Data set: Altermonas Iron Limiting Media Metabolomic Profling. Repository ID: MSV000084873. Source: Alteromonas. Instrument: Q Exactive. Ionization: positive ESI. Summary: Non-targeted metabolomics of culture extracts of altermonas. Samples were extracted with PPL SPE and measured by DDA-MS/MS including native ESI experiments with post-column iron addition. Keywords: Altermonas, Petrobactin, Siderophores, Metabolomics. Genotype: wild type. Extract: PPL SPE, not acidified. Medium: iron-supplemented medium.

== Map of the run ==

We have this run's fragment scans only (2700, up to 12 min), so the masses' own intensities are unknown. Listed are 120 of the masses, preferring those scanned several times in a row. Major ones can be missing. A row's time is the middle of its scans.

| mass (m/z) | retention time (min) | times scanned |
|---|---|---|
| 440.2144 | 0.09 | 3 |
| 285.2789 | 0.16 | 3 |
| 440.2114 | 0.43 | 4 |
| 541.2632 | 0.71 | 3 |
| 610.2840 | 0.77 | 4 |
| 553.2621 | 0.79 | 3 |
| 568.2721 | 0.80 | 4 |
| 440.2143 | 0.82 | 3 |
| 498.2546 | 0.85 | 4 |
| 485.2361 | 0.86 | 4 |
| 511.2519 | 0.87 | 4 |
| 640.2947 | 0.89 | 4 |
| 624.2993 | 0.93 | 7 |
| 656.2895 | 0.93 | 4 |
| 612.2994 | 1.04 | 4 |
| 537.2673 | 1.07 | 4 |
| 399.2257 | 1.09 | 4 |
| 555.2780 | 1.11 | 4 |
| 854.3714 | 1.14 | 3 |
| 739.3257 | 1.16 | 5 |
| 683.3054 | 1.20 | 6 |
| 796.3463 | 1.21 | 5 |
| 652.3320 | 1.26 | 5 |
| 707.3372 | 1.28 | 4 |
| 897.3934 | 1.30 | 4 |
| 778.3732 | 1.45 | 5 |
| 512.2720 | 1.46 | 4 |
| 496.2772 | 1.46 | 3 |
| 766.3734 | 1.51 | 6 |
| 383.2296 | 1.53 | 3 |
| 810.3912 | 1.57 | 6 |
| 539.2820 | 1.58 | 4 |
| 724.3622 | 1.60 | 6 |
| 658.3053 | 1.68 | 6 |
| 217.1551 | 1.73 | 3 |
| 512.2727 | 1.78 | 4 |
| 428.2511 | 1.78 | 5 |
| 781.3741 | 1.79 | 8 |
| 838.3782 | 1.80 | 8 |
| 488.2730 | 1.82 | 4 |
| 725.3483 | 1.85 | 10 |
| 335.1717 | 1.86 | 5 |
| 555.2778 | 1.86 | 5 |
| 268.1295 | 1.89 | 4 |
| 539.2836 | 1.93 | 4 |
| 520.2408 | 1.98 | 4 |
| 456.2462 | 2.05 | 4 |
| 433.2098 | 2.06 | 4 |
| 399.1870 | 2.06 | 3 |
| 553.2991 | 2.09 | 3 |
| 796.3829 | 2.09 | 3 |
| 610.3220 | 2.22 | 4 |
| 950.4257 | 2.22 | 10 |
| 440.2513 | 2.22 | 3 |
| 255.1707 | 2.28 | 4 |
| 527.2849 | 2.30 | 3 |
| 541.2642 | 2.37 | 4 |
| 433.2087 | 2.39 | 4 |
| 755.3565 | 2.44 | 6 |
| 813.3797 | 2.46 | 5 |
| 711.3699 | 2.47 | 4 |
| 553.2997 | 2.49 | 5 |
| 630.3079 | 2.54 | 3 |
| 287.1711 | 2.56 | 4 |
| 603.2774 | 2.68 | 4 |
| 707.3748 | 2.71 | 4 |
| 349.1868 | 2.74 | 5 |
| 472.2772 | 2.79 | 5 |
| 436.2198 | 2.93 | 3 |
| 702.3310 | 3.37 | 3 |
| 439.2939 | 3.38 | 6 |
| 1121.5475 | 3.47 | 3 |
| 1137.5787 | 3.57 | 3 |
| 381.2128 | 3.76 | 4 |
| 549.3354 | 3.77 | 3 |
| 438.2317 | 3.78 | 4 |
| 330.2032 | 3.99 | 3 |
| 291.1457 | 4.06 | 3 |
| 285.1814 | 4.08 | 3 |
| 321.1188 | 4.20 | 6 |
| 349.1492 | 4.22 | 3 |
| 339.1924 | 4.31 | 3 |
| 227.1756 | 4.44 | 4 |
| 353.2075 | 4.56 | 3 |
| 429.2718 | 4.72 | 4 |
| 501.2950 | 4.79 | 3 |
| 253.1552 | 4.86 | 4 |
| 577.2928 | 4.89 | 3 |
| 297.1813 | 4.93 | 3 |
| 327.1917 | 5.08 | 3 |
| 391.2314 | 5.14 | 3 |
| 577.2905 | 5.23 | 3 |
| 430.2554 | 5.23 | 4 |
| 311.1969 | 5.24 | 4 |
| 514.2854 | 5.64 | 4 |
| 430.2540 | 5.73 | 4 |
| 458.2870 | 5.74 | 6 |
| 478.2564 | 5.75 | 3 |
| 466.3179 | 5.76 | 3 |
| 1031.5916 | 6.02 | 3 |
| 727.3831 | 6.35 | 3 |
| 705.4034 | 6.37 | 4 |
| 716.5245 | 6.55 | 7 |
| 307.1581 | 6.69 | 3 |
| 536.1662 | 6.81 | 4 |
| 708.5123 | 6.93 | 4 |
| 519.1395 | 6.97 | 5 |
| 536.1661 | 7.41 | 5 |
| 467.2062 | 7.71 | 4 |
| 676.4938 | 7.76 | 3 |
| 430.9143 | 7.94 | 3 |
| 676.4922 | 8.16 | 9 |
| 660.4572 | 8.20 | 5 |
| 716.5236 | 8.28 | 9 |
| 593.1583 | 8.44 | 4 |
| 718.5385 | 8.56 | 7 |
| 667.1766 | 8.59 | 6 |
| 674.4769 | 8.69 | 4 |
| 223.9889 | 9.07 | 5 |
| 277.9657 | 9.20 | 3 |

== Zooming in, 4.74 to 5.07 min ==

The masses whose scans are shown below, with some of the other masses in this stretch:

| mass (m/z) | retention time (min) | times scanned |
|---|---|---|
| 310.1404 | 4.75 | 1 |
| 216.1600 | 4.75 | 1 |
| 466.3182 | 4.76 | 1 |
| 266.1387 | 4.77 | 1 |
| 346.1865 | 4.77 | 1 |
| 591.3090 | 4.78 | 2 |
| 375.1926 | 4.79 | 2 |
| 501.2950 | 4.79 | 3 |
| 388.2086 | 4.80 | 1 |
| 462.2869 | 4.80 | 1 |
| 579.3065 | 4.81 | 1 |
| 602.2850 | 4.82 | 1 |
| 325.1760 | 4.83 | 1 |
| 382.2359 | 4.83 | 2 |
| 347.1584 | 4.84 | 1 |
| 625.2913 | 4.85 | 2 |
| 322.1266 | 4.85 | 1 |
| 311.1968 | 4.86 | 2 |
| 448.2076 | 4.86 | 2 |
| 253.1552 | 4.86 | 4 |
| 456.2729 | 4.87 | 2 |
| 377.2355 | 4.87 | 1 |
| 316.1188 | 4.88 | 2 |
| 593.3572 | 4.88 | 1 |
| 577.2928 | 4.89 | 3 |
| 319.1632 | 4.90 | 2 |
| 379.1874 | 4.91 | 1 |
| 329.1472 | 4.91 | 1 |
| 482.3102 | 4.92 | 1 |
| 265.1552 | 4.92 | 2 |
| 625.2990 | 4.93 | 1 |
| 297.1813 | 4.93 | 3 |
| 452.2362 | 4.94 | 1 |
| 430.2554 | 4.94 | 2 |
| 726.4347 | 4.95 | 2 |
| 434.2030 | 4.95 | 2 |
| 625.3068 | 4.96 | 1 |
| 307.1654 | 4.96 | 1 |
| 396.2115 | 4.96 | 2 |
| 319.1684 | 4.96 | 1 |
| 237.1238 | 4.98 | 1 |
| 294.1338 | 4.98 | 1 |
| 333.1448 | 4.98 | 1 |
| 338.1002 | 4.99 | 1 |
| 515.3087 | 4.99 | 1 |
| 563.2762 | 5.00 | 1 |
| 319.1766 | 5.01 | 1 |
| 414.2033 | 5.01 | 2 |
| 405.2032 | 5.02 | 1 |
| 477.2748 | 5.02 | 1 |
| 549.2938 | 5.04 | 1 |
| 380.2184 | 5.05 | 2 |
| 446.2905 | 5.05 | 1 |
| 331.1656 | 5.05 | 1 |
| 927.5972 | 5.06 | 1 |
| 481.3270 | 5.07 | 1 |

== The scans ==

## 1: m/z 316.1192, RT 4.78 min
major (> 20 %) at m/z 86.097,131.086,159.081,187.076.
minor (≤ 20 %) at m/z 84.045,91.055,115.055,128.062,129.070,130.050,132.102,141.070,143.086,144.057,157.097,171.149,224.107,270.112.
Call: Ion formula C17H18NO5+; adduct and structure open. (p = 0.99)

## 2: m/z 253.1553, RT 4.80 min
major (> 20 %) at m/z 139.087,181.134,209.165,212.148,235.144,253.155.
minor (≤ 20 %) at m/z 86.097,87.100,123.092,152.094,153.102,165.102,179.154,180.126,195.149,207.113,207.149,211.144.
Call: Precursor loses H2O to 235.144, CO2 to 209.165, CH2O2 to 207.149, C2H2O3 to 179.154. Best ion formula, uncertain: C13H21N2O3+. This ion alone may not settle the call. (p = 0.82)

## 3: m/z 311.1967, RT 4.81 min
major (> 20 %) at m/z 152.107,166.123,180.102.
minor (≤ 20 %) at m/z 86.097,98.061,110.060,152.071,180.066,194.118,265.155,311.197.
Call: C16H27N2O4+; most likely C16H26N2O4 as [M+H]+. No structure assigned. (p = 0.81)

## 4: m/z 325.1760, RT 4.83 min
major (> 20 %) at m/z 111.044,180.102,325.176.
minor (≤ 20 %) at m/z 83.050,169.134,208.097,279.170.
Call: Ion formula C16H25N2O5+; adduct and structure open. (p = 0.99)

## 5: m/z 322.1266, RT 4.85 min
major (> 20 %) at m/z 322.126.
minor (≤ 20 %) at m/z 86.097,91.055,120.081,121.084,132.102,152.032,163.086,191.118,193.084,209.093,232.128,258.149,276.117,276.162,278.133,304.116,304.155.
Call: Precursor loses H2O to 304.116, C5H7NO3 to 193.084. Best ion formula, uncertain: C14H21NNaO6+. (p = 0.67)

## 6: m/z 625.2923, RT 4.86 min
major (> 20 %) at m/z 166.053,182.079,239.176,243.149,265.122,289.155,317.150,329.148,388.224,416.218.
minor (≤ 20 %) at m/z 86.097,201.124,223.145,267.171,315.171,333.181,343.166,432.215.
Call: Fragments with one fitting formula: 86.097 C5H12N+. Ranked ion formulas (unconfirmed): C37H41N2O7+ 0.08. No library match.

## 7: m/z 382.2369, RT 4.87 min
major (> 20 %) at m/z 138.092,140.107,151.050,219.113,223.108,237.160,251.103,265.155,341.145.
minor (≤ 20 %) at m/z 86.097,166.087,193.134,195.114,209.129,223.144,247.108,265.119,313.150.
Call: Fragments with one fitting formula: 140.107 C8H14NO+, 138.092 C8H12NO+, 86.097 C5H12N+. No confident formula. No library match.

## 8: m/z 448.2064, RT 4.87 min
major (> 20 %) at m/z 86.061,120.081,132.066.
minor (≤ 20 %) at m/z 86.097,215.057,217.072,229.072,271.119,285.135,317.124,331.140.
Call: Best ion formula, uncertain: C20H31N3NaO7+. This ion alone may not settle the call. (p = 0.71)

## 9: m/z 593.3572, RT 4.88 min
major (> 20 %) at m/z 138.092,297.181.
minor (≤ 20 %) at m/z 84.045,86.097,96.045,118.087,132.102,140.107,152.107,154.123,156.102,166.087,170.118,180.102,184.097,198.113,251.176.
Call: Possibly a dimer of the ion at 297.181. Fragments with one fitting formula: 138.092 C8H12NO+, 86.097 C5H12N+. No confident formula. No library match.

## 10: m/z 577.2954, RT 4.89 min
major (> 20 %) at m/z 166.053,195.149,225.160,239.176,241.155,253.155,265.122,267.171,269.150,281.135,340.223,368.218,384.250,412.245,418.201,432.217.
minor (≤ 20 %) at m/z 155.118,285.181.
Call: Fragments with one fitting formula: 155.118 C8H15N2O+. Ranked ion formulas (unconfirmed): C30H45N2O7S+ 0.11. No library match.

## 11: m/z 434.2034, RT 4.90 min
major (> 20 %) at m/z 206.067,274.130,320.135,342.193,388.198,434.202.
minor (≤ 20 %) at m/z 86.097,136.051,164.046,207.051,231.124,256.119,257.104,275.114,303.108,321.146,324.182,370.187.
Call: Precursor loses CH2O2 to 388.198. No confident formula. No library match.

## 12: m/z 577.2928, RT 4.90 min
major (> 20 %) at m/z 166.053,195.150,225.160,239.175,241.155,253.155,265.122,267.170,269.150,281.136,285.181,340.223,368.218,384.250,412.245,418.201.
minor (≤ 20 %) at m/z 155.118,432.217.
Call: Fragments with one fitting formula: 155.118 C8H15N2O+. No confident formula. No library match.

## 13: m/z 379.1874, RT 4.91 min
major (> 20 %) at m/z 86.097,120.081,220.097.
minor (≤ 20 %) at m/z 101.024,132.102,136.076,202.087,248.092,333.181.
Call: C19H27N2O6+; most likely C19H26N2O6 as [M+H]+. No structure assigned. (p = 0.93) Likely class: Carboxylic acids and derivatives.

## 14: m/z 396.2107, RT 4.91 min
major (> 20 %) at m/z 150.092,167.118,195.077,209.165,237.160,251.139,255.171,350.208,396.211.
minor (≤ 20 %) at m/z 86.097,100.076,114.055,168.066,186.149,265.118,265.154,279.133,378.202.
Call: Fragments with one fitting formula: 150.092 C9H12NO+, 114.055 C5H8NO2+, 100.076 C5H10NO+, 86.097 C5H12N+. No confident formula. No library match.

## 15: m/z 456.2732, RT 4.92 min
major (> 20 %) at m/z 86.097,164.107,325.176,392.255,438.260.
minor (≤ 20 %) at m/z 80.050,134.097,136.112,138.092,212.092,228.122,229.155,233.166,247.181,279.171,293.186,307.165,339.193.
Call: Best ion formula, uncertain: C22H38N3O7+. A better scan would help confirm this. (p = 0.71)

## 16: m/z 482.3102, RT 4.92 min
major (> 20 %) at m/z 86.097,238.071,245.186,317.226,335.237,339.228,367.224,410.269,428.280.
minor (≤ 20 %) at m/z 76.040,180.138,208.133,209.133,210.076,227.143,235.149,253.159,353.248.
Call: Precursor loses 3 H2O to 428.280. Fragments with one fitting formula: 86.097 C5H12N+, 76.040 C2H6NO2+. No confident formula. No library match.

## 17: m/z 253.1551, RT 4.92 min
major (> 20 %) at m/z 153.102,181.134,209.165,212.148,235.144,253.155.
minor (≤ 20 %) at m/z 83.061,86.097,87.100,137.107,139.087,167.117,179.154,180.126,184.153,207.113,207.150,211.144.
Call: Precursor loses H2O to 235.144, C2H2O to 211.144, CO2 to 209.165, CH2O2 to 207.150. Best ion formula, uncertain: C13H21N2O3+. This ion alone may not settle the call. (p = 0.87)

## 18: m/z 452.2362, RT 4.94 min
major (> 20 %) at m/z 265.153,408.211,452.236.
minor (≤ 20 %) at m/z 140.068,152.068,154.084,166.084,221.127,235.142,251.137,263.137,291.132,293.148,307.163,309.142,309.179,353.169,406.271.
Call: C20H35N3NaO7+; most likely C20H35N3O7 as [M+Na]+. No structure assigned. This ion alone may not settle the call. (p = 0.76)

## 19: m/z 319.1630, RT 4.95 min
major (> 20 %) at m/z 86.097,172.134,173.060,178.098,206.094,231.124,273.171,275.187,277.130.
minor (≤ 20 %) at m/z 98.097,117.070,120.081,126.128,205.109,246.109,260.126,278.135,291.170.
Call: Ion formula C15H24N2NaO4+; adduct and structure open. This ion alone may not settle the call. (p = 0.97)

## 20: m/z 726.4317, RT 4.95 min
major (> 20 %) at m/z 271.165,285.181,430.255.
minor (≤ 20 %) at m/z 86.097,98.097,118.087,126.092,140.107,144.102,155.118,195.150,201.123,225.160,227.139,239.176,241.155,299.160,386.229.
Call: Fragments with one fitting formula: 144.102 C7H14NO2+, 126.092 C7H12NO+. No confident formula. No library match.

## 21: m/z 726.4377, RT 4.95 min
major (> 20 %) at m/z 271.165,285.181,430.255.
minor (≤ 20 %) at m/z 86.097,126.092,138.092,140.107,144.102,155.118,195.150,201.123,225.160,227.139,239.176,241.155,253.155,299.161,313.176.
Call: Fragments with one fitting formula: 155.118 C8H15N2O+, 144.102 C7H14NO2+. No confident formula. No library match.

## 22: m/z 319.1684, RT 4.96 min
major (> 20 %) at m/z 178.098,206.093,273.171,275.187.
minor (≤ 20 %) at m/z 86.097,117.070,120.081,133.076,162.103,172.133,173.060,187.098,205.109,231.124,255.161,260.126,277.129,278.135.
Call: Fragments with one fitting formula: 162.103 C9H12N3+, 133.076 C8H9N2+. No confident formula. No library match.

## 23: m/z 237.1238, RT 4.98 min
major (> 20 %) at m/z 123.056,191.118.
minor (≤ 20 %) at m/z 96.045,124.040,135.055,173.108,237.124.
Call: Ion formula C12H17N2O3+; adduct and structure open. (p = 1.00)

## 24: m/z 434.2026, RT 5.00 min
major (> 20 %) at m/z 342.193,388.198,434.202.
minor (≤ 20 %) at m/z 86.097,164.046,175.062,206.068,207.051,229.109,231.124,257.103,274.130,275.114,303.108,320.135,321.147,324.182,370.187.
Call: Precursor loses CH2O2 to 388.198, C8H13NO5 to 231.124. No confident formula. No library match.

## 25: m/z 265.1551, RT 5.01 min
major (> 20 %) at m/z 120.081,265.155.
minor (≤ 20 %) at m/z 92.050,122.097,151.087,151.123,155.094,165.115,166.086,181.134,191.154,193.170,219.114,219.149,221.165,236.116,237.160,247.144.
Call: Ion formula C14H21N2O3+; adduct and structure open. (p = 0.99)

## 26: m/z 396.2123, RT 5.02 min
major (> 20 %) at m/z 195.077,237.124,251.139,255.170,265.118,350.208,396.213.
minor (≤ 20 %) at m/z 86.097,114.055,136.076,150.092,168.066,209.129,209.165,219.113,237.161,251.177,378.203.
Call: Precursor loses H2O to 378.203, CH2O2 to 350.208. C19H30N3O6+; most likely C19H29N3O6 as [M+H]+. No structure assigned. A better scan would help confirm this. (p = 0.76)

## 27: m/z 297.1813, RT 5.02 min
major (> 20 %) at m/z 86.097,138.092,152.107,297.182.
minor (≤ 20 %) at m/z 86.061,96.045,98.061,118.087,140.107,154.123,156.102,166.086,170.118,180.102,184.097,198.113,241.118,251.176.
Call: Ion formula C15H25N2O4+; adduct and structure open. (p = 0.99)

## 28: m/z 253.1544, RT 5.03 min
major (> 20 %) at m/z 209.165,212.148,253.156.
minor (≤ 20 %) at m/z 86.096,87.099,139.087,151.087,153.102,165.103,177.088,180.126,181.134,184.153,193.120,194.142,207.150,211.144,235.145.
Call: Precursor loses C2H2O to 211.144, CO2 to 209.165. Fragments with one fitting formula: 86.096 C5H12N+. No confident formula. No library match.

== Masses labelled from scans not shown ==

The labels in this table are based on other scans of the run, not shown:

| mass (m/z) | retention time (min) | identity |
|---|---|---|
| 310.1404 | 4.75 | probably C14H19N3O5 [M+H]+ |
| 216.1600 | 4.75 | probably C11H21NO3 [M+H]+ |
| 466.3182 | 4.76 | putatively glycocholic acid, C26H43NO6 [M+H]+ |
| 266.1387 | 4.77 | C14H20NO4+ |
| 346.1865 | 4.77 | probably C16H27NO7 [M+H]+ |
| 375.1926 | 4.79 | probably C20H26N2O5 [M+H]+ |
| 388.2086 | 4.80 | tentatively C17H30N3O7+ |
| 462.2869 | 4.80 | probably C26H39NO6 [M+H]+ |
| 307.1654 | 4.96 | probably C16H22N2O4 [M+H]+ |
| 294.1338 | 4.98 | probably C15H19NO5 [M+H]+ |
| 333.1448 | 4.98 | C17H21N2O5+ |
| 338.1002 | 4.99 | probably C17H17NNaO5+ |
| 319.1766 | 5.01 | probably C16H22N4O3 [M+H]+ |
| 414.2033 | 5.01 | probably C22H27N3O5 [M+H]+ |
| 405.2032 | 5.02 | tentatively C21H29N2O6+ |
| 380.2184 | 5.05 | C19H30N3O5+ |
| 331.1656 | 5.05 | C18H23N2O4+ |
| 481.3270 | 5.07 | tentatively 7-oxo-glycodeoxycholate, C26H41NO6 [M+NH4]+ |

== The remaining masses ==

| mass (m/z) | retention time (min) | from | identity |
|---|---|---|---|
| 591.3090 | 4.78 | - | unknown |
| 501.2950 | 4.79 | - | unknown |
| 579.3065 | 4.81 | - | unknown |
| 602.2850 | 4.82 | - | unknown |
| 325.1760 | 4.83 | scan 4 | C16H25N2O5+ |
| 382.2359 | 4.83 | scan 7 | unknown |
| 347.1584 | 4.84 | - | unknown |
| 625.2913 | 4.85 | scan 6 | unknown |
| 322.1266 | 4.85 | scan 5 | tentatively C14H21NNaO6+ |
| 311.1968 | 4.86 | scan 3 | probably C16H26N2O4 [M+H]+ |
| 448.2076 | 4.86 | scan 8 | tentatively C20H31N3NaO7+ |
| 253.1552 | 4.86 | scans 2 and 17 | tentatively C13H21N2O3+ |
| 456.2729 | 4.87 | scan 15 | tentatively C22H38N3O7+ |
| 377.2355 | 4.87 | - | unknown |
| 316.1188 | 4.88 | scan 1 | C17H18NO5+ |
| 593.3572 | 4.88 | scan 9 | unknown |
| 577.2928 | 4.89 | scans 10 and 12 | unknown |
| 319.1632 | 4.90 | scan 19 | probably C15H24N2NaO4+ |
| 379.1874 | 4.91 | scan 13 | probably C19H26N2O6 [M+H]+ |
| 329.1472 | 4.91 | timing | probably [M+Na]+ of the molecule that gives 307.1654 (C16H22N2O4) |
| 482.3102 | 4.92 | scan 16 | unknown |
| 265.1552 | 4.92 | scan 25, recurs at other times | C14H21N2O3+ (perhaps background, or a peak's tail) |
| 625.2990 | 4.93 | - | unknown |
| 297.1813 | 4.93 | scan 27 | C15H25N2O4+ |
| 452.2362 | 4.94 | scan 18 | probably C20H35N3O7 [M+Na]+ |
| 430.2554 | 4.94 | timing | probably [M+H]+ of the molecule that gives 452.2362 (C20H35N3O7) |
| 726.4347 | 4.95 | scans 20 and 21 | unknown |
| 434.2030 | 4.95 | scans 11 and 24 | unknown |
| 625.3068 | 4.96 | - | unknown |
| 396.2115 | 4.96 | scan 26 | probably C19H29N3O6 [M+H]+ |
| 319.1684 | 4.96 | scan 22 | unknown |
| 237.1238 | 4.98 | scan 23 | C12H17N2O3+ |
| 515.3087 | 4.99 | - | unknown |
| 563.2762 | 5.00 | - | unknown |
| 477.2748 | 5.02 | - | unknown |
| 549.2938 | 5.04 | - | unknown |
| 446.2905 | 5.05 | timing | probably [M+H-H2O]+ of the molecule that gives 481.3270 (tentatively 7-oxo-glycodeoxycholate) |
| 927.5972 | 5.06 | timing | probably [2M+H]+ of the molecule that gives 481.3270 (tentatively 7-oxo-glycodeoxycholate) |

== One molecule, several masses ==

- At 4.94 min, 2 masses probably come from one molecule, C20H35N3O7: 452.2362 [M+Na]+ and 430.2554 [M+H]+.
- At 4.96 min, 2 masses probably come from one molecule, C16H22N2O4: 307.1654 [M+H]+ and 329.1472 [M+Na]+.
- At 5.07 min, 3 masses probably come from one molecule, tentatively 7-oxo-glycodeoxycholate (C26H41NO6): 481.3270 [M+NH4]+, 446.2905 [M+H-H2O]+ and 927.5972 [2M+H]+.